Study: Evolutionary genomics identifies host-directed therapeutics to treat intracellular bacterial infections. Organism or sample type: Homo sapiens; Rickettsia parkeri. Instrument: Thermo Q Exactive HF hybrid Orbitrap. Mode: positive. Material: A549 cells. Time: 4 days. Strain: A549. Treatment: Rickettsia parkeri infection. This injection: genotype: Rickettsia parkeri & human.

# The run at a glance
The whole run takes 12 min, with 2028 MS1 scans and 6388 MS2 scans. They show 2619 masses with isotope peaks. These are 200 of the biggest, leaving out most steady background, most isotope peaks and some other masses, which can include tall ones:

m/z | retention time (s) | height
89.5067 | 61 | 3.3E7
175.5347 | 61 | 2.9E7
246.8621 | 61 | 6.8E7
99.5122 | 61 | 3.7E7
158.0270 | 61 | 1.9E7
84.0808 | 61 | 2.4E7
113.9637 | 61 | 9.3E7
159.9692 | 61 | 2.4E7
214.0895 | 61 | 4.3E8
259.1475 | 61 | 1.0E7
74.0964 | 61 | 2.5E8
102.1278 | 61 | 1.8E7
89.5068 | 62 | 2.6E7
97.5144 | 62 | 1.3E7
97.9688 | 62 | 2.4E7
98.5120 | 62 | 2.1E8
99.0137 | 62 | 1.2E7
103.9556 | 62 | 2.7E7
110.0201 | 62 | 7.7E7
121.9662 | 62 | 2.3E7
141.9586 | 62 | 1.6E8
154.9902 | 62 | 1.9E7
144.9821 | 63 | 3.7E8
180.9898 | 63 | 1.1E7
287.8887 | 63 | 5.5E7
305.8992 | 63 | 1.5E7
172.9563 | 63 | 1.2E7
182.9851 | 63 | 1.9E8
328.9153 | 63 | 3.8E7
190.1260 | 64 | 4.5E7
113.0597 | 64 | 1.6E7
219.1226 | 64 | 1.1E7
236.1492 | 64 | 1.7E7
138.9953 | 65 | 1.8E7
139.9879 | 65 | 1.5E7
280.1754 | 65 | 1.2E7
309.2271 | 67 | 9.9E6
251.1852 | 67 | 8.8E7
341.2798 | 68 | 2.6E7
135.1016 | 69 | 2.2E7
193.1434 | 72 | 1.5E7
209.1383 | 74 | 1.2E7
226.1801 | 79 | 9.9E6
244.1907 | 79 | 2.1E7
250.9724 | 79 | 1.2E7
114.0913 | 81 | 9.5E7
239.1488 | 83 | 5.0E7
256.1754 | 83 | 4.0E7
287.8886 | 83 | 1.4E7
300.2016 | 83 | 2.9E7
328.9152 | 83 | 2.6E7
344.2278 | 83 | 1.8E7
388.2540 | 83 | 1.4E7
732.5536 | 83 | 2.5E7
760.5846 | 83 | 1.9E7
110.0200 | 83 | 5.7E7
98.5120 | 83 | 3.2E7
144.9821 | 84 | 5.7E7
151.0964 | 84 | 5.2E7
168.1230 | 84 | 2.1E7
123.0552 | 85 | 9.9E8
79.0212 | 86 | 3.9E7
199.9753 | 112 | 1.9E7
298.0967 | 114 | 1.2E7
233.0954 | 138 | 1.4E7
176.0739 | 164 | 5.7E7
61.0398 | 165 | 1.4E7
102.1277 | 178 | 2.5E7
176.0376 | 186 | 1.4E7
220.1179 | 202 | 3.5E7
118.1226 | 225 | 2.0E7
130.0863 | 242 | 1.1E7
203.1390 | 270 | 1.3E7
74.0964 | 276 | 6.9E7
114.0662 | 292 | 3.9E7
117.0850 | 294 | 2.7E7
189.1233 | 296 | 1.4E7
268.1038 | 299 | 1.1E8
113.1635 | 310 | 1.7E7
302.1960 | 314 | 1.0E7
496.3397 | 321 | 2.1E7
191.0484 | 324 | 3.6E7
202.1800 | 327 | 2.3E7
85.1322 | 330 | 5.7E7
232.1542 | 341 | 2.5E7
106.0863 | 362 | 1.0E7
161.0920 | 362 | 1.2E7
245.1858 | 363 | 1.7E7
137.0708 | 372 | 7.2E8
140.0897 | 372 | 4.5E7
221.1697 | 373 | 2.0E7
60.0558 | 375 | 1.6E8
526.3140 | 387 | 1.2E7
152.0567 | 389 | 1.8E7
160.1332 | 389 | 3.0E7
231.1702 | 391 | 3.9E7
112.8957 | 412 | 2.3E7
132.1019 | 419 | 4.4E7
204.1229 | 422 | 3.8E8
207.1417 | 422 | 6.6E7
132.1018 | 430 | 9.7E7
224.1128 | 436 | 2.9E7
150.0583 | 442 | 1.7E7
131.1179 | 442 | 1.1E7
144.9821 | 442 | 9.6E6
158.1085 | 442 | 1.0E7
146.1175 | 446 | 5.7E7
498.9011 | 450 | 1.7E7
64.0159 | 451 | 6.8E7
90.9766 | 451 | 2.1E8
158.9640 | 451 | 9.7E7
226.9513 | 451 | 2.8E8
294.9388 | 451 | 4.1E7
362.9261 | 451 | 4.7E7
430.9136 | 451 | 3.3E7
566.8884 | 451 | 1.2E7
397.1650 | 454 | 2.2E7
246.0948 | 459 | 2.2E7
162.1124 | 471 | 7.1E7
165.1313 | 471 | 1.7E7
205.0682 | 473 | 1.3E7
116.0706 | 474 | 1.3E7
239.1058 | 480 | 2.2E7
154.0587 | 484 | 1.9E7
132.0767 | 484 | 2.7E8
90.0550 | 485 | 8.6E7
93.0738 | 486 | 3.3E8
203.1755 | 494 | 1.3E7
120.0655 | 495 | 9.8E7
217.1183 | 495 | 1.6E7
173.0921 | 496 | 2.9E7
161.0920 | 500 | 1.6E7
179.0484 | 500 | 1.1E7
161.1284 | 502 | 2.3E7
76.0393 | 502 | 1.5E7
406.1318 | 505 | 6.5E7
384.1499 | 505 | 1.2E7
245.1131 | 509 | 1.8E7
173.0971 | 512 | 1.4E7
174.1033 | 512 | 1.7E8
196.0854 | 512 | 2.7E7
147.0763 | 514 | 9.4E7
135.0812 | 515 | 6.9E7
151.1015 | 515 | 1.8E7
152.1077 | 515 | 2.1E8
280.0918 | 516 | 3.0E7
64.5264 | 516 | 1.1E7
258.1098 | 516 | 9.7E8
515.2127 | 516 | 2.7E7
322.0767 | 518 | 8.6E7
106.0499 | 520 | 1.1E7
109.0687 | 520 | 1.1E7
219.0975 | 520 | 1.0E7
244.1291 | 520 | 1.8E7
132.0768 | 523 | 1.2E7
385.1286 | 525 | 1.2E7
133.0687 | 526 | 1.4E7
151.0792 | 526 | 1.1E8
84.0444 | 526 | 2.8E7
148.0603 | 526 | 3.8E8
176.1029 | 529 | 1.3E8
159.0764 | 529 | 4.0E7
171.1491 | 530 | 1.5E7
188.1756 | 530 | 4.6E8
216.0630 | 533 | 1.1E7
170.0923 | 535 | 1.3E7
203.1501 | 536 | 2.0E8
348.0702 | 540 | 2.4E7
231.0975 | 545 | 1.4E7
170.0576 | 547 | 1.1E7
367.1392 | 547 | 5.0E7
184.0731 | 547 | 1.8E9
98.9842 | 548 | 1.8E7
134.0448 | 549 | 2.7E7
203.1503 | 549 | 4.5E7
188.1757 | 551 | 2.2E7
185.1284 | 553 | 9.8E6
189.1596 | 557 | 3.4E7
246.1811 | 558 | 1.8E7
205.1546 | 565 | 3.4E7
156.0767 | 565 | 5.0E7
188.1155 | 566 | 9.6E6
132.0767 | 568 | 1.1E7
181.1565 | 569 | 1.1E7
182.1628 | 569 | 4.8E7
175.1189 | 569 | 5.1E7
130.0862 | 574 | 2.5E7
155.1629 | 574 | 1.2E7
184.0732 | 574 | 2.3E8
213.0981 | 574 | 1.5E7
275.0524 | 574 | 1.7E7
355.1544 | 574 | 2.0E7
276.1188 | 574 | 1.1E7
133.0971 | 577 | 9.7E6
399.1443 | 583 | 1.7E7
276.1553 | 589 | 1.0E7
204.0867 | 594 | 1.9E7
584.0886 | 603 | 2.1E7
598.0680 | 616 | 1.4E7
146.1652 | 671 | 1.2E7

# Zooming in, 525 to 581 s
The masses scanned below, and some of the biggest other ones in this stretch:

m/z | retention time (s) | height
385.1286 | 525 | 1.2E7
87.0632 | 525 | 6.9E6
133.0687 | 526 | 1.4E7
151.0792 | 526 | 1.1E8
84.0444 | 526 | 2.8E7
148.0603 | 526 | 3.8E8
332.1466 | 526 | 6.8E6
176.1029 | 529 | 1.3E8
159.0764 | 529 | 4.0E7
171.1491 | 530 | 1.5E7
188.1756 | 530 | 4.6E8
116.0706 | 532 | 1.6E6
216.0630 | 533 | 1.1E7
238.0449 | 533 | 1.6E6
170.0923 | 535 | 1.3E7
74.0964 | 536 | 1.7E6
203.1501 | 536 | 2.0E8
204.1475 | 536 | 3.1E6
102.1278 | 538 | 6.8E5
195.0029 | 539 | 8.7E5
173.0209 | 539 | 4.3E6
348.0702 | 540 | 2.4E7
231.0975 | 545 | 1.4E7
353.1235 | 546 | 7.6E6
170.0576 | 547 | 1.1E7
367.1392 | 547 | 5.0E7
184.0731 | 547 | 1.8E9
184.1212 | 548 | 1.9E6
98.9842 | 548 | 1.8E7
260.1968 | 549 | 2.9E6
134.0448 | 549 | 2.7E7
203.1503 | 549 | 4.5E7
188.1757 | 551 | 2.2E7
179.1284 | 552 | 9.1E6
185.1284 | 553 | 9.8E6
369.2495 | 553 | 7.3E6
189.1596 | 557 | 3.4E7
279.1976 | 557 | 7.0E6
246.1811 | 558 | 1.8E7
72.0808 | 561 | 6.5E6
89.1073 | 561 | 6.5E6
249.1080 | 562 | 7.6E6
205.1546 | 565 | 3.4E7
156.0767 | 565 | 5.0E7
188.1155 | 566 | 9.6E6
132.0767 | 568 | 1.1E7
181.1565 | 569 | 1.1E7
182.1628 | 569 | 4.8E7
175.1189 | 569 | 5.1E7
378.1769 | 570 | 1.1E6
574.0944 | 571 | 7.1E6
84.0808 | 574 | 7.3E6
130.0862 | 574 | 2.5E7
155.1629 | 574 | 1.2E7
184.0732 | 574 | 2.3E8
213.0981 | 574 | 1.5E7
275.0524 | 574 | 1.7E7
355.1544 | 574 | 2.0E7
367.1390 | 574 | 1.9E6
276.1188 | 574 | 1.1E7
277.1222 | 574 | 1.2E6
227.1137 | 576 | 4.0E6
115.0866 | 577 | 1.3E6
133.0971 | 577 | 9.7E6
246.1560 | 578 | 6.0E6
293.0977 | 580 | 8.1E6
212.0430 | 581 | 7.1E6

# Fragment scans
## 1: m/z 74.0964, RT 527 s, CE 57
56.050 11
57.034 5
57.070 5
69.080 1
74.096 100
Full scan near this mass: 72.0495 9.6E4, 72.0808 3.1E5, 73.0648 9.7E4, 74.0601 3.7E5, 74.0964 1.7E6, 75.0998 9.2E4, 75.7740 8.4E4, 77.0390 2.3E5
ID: Ion formula probably C4H12N+.

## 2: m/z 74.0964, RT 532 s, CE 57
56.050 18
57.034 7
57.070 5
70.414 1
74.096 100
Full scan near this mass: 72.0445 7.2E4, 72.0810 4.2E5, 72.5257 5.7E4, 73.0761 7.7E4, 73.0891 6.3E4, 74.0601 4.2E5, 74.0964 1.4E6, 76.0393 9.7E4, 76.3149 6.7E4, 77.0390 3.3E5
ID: Ion formula probably C4H12N+.

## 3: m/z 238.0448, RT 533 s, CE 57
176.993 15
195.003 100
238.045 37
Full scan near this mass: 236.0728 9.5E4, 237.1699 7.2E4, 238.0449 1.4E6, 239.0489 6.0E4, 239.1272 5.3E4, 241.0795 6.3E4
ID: Likely glycerol-3-phosphoethanolamine, NCCOP(=O)(O)OCC(O)CO (C5H14NO6P, [M+Na]+).
Peaks:
  238.045 precursor
  195.003 C3H9NaO6P+
  176.993 C3H7NaO5P+
Chance of each structure for C5H14NO6P [M+Na]+:
  glycerol-3-phosphoethanolamine, NCCOP(=O)(O)OCC(O)CO, p=77%
  something else, p=23%

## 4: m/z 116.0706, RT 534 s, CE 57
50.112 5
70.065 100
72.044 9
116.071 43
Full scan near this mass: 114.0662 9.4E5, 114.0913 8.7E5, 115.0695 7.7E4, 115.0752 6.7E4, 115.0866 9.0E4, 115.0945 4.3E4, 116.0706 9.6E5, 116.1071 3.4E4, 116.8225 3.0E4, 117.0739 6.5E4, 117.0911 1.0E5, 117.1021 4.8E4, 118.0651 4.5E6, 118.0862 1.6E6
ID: Likely formula C5H9NO2 ([M+H]+, ion C5H10NO2+). Likely class: Carboxylic acids and derivatives. A better scan would help confirm this.
Peaks:
  116.071 precursor
  72.044 C3H6NO+
  70.065 C4H8N+
Chance of each structure for C5H9NO2 [M+H]+:
  Proline, O=C(O)C1CCCN1, p=29%
  something else, p=71%

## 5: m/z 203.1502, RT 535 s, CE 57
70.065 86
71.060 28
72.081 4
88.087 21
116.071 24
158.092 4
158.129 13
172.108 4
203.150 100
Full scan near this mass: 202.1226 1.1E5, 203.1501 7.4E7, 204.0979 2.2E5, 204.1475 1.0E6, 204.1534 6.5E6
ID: Tentatively Symmetric dimethylarginine, CN=C(NC)NCCCC(N)C(=O)O (C8H18N4O2, [M+H]+). Likely class: Carboxylic acids and derivatives.
Peaks:
  203.150 precursor
  172.108 C7H14N3O2+
  158.129 C7H16N3O+
  158.092 C6H12N3O2+
  116.071 C5H10NO2+
  88.087 C3H10N3+
  72.081 C4H10N+
  71.060 C3H7N2+
  70.065 C4H8N+
Chance of each structure for C8H18N4O2 [M+H]+:
  Symmetric dimethylarginine, CN=C(NC)NCCCC(N)C(=O)O, p=52%
  N,N-dimethylarginine, [H]N=C(NCCCC(N)C(=O)O)N(C)C, p=12%
  something else, p=36%

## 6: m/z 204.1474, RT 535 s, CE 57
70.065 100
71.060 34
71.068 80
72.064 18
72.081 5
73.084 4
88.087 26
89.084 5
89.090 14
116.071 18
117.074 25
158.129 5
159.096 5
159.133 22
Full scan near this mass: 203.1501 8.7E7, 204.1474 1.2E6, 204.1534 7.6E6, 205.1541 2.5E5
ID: Small ions: 88.087 C3H10N3+, 72.081 C4H10N+, 71.060 C3H7N2+, 70.065 C4H8N+. Possible markers: 70.065 (proline immonium). The spectrum may be mixed.

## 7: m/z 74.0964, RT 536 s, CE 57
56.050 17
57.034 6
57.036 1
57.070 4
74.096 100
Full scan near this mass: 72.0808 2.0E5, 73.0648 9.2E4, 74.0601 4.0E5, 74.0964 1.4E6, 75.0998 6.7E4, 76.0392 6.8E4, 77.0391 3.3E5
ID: Ion formula probably C4H12N+. May be an in-source fragment.

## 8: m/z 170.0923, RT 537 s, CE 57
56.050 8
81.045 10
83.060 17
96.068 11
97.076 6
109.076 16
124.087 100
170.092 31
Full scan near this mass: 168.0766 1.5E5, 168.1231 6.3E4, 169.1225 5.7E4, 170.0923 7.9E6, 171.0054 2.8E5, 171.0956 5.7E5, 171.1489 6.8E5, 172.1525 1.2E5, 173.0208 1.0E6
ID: Likely 1-Methyl-L-histidine, Cn1cnc(CC(N)C(=O)O)c1 (C7H11N3O2, [M+H]+). Likely class: Carboxylic acids and derivatives.
Peaks:
  170.092 precursor
  124.087 C6H10N3+
  109.076 C6H9N2+
  97.076 C5H9N2+
  83.060 C4H7N2+
  81.045 C4H5N2+
  56.050 C3H6N+
Chance of each structure for C7H11N3O2 [M+H]+:
  1-Methyl-L-histidine, Cn1cnc(CC(N)C(=O)O)c1, p=88%
  something else, p=12%

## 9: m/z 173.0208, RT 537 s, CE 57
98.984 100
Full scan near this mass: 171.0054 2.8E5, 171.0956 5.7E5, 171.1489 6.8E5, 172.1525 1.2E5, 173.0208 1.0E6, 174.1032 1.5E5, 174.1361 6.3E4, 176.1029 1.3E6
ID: Tentatively Glycerol 3-phosphate, O=P(O)(O)OCC(O)CO (C3H9O6P, [M+H]+).
Peaks:
  98.984 H4O4P+
Chance of each structure for C3H9O6P [M+H]+:
  Glycerol 3-phosphate, O=P(O)(O)OCC(O)CO, p=52%
  Glycerol 2-phosphate, O=P(O)(O)OC(CO)CO, p=13%
  something else, p=35%

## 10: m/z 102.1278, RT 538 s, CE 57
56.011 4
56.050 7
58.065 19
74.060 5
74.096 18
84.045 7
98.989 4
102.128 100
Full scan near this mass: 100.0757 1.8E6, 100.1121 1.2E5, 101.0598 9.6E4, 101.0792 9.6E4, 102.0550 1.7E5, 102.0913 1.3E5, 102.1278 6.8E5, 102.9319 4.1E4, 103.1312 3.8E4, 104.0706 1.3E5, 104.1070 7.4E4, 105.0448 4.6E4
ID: Likely Triethylamine, CCN(CC)CC (C6H15N, [M+H]+). Likely class: Organonitrogen compounds.
Peaks:
  102.128 precursor
  74.096 C4H12N+
  58.065 C3H8N+
Chance of each structure for C6H15N [M+H]+:
  Triethylamine, CCN(CC)CC, p=73%
  something else, p=27%

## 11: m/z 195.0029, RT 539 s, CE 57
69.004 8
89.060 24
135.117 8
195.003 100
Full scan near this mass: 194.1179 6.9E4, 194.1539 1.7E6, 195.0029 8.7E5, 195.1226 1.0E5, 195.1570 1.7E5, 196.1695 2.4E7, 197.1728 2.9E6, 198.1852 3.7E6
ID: Elutes with scan 9, and the two masses fit one molecule, C3H9O6P, as [M+H]+ there and [M+Na]+ here. The ion is then C3H9NaO6P+.

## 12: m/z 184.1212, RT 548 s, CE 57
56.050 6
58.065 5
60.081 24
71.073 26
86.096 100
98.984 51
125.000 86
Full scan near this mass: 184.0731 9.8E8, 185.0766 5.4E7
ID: Small ions: 60.081 C3H10N+. The spectrum may be mixed.

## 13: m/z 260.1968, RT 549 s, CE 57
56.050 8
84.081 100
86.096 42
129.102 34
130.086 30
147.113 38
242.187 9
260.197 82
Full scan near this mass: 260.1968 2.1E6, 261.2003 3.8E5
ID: [M+H]+ of C12H25N3O3; a weak lead is H-Lys-Leu-OH, CC(C)CC(NC(=O)C(N)CCCCN)C(=O)O or something close to it.
Peaks:
  260.197 precursor
  242.187 C12H24N3O2+
  147.113 C6H15N2O2+
  130.086 C6H12NO2+
  129.102 C6H13N2O+
  86.096 C5H12N+
  84.081 C5H10N+
  56.050 C3H6N+

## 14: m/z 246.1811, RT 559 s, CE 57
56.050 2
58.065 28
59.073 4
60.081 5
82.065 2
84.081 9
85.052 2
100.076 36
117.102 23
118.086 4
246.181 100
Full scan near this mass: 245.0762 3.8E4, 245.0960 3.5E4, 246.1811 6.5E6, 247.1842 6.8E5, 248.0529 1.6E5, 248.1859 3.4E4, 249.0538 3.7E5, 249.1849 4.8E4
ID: Tentatively C[N+](C)(C)CC(=O)NCCCCC(N)C(=O)O (C11H24N3O3, [M]+). Likely class: Carboxylic acids and derivatives.
Peaks:
  246.181 precursor
  118.086 C5H12NO2+
  117.102 C5H13N2O+
  100.076 C5H10NO+
  84.081 C5H10N+
  82.065 C5H8N+
  60.081 C3H10N+
  58.065 C3H8N+
  56.050 C3H6N+
Chance of each structure for C11H24N3O3 [M]+:
  C[N+](C)(C)CC(=O)NCCCCC(N)C(=O)O, p=62%
  C[N+](C)(C)CC(=O)NC(CCCCN)C(=O)O (in silico), p=5%
  something else, p=33%

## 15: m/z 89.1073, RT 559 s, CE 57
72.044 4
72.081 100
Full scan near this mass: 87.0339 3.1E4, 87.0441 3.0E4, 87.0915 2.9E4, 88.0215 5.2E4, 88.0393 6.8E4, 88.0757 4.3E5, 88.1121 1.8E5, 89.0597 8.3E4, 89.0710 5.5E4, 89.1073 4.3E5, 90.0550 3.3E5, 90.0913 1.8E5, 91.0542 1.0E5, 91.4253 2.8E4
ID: Likely formula C4H12N2 ([M+H]+, ion C4H13N2+).
Peaks:
  72.081 C4H10N+
Chance of each structure for C4H12N2 [M+H]+:
  Putrescine, NCCCCN, p=11%
  1,1-Dimethylethylenediamine, CN(C)CCN, p=3%
  something else, p=86%

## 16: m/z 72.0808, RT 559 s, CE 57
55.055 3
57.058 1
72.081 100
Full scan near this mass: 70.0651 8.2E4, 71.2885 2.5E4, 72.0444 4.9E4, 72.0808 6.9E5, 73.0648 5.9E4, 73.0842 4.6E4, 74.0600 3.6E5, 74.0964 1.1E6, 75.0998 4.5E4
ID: Comes out with scan 15, and the two masses fit one molecule, C4H12N2, as [M+H]+ there and [M+H-NH3]+ here. The ion is then C4H10N+.
Peaks:
  72.081 precursor
  55.055 C4H7+

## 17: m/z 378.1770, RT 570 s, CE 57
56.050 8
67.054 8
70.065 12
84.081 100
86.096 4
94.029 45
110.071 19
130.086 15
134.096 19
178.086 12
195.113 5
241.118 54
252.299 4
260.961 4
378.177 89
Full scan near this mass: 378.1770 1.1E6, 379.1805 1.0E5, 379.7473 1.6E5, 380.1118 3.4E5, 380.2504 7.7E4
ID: Formula candidates: C17H24N5O5+, score 0.83. Top candidate: [M+H]+ of C17H23N5O5. If C17H24N5O5+: fragment formulas: 241.118 C11H17N2O4+, 195.113 C10H15N2O2+, 178.086 C10H12NO2+, 134.096 C9H12N+, 130.086 C6H12NO2+, 110.071 C5H8N3+, 94.029 C5H4NO+, 86.096 C5H12N+, 84.081 C5H10N+, 70.065 C4H8N+, 67.054 C5H7+, 56.050 C3H6N+.

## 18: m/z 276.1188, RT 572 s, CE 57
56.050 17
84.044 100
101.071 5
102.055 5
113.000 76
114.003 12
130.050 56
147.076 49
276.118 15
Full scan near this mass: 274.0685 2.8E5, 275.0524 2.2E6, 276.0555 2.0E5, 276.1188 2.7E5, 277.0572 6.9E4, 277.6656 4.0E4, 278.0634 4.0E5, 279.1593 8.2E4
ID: The ion is C10H18N3O6+. Likely class: Carboxylic acids and derivatives.
Peaks:
  276.118 precursor
  147.076 C5H11N2O3+
  130.050 C5H8NO3+
  102.055 C4H8NO2+
  101.071 C4H9N2O+
  84.044 C4H6NO+
  56.050 C3H6N+

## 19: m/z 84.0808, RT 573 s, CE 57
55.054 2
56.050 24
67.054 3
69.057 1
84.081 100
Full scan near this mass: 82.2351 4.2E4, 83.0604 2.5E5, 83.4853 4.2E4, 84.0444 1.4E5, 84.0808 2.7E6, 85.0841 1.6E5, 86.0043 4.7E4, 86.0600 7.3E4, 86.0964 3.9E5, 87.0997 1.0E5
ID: The ion is C5H10N+.
Peaks:
  84.081 precursor
  67.054 C5H7+
  56.050 C3H6N+
  55.054 C4H7+
Chance of each structure:
  Prolinol, OCC1CCCN1 as [M+H-H2O]+, p=10%
  piperidin-3-ol, OC1CCCNC1 as [M+H-H2O]+, p=10%
  Tetrahydropyridine, C1=CNCCC1 as [M+H]+, p=5%
  something else, p=75%

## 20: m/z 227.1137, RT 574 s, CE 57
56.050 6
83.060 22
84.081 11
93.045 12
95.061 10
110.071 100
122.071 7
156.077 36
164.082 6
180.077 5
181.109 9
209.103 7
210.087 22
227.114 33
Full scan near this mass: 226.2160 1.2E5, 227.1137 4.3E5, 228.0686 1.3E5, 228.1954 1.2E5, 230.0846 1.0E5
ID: [M+H]+, C9H14N4O3, NCCC(=O)NC(Cc1c[nH]cn1)C(=O)O, Carnosine [level 2]. Compound class: Organic acids and derivatives / Peptidomimetics.
Peaks:
  227.114 precursor
  210.087 C9H12N3O3+
  209.103 C9H13N4O2+
  181.109 C8H13N4O+
  180.077 C8H10N3O2+
  164.082 C8H10N3O+
  156.077 C6H10N3O2+
  122.071 C6H8N3+
  110.071 C5H8N3+ histidine immonium
  95.061 C5H7N2+
  93.045 C5H5N2+
  83.060 C4H7N2+
  56.050 C3H6N+

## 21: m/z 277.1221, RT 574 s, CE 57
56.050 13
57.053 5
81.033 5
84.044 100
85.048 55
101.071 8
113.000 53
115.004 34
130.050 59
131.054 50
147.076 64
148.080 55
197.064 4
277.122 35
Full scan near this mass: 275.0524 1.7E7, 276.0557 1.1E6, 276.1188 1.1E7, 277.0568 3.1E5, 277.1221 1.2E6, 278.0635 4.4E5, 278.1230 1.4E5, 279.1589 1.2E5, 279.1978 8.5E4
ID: The ion is C10H18N3O6+. What was isolated is the M+1 isotope of that ion.

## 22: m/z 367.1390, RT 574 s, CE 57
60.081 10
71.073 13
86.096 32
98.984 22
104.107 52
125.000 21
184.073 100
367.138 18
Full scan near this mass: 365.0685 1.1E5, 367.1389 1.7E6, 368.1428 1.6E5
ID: The ion is C10H29N2O8P2+. Another ion of the same compound would help confirm this.
Peaks:
  367.138 precursor
  184.073 C5H15NO4P+
  125.000 C2H6O4P+
  104.107 C5H14NO+
  98.984 H4O4P+
  86.096 C5H12N+
  60.081 C3H10N+

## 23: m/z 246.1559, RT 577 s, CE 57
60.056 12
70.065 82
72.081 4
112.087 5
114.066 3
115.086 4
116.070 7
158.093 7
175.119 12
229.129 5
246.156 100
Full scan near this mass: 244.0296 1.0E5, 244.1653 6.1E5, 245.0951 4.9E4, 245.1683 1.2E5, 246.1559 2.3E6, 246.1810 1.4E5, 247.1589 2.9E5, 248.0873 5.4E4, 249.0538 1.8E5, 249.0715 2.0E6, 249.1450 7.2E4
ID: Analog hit: 2-(2-amino-5-carbamimidamidopentanamido)-3-methylpentanoic acid | CCC(C)C(NC(=O)C(N)CCCN=C(N)N)C(=O)O | [M+H]+ | delta -42.0470 | -C3H6. So [M+H]+ of C9H19N5O3. Treat the relationship as a lead only.
Peaks:
  246.156 precursor
  229.129 C9H17N4O3+
  175.119 C6H15N4O2+
  158.093 C6H12N3O2+
  116.070 C5H10NO2+
  115.086 C5H11N2O+
  114.066 C4H8N3O+
  112.087 C5H10N3+
  72.081 C4H10N+
  70.065 C4H8N+

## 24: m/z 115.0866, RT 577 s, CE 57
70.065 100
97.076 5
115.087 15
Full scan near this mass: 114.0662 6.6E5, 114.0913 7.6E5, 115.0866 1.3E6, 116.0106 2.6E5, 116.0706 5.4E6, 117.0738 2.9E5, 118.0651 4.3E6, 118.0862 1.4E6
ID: The ion is C5H11N2O+. Likely class: Carboxylic acids and derivatives.
Peaks:
  115.087 precursor
  97.076 C5H9N2+
  70.065 C4H8N+

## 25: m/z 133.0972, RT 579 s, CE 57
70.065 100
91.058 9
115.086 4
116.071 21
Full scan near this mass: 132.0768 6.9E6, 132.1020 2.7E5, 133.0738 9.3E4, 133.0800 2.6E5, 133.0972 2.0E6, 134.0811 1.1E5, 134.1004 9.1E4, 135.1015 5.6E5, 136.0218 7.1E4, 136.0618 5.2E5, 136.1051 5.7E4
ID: Likely Ornithine, NCCCC(N)C(=O)O (C5H12N2O2, [M+H]+).
Peaks:
  116.071 C5H10NO2+
  115.086 C5H11N2O+
  70.065 C4H8N+
Chance of each structure for C5H12N2O2 [M+H]+:
  Ornithine, NCCCC(N)C(=O)O, p=82%
  something else, p=18%

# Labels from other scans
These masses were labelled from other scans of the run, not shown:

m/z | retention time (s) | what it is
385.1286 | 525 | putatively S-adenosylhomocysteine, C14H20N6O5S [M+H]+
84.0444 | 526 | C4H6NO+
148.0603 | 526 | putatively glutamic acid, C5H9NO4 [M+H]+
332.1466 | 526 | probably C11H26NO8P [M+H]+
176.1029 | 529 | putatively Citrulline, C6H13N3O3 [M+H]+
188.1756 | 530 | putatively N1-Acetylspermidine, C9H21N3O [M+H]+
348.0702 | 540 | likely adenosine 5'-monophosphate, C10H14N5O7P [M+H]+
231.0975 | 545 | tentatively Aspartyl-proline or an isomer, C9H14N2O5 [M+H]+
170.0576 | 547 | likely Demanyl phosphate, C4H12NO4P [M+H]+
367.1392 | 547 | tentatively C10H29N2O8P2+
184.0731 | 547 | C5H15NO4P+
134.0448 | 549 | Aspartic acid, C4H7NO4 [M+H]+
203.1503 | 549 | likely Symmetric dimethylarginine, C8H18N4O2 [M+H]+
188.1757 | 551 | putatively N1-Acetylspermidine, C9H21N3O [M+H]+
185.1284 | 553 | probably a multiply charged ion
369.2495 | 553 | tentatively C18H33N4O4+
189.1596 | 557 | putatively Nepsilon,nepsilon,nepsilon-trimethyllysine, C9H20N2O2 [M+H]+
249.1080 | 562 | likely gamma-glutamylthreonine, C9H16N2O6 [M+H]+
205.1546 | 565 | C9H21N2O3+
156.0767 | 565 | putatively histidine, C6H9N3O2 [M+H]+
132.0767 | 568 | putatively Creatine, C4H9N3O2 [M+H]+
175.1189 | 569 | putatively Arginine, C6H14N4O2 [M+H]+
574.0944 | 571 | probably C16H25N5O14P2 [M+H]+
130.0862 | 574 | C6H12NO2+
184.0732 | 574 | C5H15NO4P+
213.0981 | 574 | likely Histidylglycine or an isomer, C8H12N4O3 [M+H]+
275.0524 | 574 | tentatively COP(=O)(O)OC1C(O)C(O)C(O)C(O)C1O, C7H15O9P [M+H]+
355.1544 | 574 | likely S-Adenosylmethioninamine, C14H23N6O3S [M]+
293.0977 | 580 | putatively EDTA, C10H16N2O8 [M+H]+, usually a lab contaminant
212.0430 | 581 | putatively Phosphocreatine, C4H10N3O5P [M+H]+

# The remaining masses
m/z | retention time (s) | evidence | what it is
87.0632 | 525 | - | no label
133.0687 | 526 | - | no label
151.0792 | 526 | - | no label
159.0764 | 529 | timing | probably [M+H-NH3]+ of the molecule that gives 176.1029 (putatively Citrulline)
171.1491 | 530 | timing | probably [M+H-NH3]+ of the molecule that gives 188.1756 (putatively N1-Acetylspermidine)
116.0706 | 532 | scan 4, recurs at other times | probably C5H9NO2 [M+H]+ (perhaps background, or a peak's tail)
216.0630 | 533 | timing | probably [M+H]+ of the molecule that gives 238.0449 (likely glycerol-3-phosphoethanolamine)
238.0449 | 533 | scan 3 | likely glycerol-3-phosphoethanolamine, C5H14NO6P [M+Na]+
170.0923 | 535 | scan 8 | likely 1-Methyl-L-histidine, C7H11N3O2 [M+H]+
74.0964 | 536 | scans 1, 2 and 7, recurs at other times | tentatively C4H12N+ (perhaps background, or a peak's tail)
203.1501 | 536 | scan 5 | tentatively Symmetric dimethylarginine, C8H18N4O2 [M+H]+
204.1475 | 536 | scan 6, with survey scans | probably an isotope peak of 203.1501
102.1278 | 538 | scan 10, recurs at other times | likely Triethylamine, C6H15N [M+H]+, usually a lab contaminant (perhaps background, or a peak's tail)
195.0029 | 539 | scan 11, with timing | probably [M+Na]+ of the molecule that gives 173.0209 (tentatively Glycerol 3-phosphate)
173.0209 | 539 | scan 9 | tentatively Glycerol 3-phosphate, C3H9O6P [M+H]+
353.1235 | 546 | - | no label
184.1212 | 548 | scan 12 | no label
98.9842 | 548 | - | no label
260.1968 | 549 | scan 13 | tentatively H-Lys-Leu-OH or an isomer, C12H25N3O3 [M+H]+
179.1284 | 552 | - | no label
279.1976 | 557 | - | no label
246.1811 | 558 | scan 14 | tentatively C[N+](C)(C)CC(=O)NCCCCC(N)C(=O)O, C11H24N3O3 [M]+
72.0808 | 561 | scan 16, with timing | probably [M+H-NH3]+ of the molecule that gives 89.1073 (C4H12N2)
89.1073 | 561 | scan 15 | probably C4H12N2 [M+H]+
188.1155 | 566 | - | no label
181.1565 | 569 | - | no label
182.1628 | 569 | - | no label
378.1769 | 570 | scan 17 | no label
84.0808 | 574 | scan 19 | C5H10N+
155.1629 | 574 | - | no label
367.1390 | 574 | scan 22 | probably C10H29N2O8P2+
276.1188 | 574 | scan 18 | C10H18N3O6+
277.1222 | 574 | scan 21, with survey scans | probably an isotope peak of 276.1188
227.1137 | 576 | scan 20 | putatively Carnosine, C9H14N4O3 [M+H]+
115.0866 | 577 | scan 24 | C5H11N2O+
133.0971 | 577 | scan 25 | likely Ornithine, C5H12N2O2 [M+H]+
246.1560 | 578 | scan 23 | probably C9H19N5O3 [M+H]+

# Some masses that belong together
- At 529 s, 2 masses probably come from one molecule, putatively Citrulline (C6H13N3O3): 176.1029 [M+H]+ and 159.0764 [M+H-NH3]+.
- At 530 s, 2 masses probably come from one molecule, putatively N1-Acetylspermidine (C9H21N3O): 188.1756 [M+H]+ and 171.1491 [M+H-NH3]+.
- At 533 s, 2 masses probably come from one molecule, likely glycerol-3-phosphoethanolamine (C5H14NO6P): 238.0449 [M+Na]+ and 216.0630 [M+H]+.
- At 539 s, 2 masses probably come from one molecule, tentatively Glycerol 3-phosphate (C3H9O6P): 173.0209 [M+H]+ and 195.0029 [M+Na]+.
- At 561 s, 2 masses probably come from one molecule, C4H12N2: 89.1073 [M+H]+ and 72.0808 [M+H-NH3]+.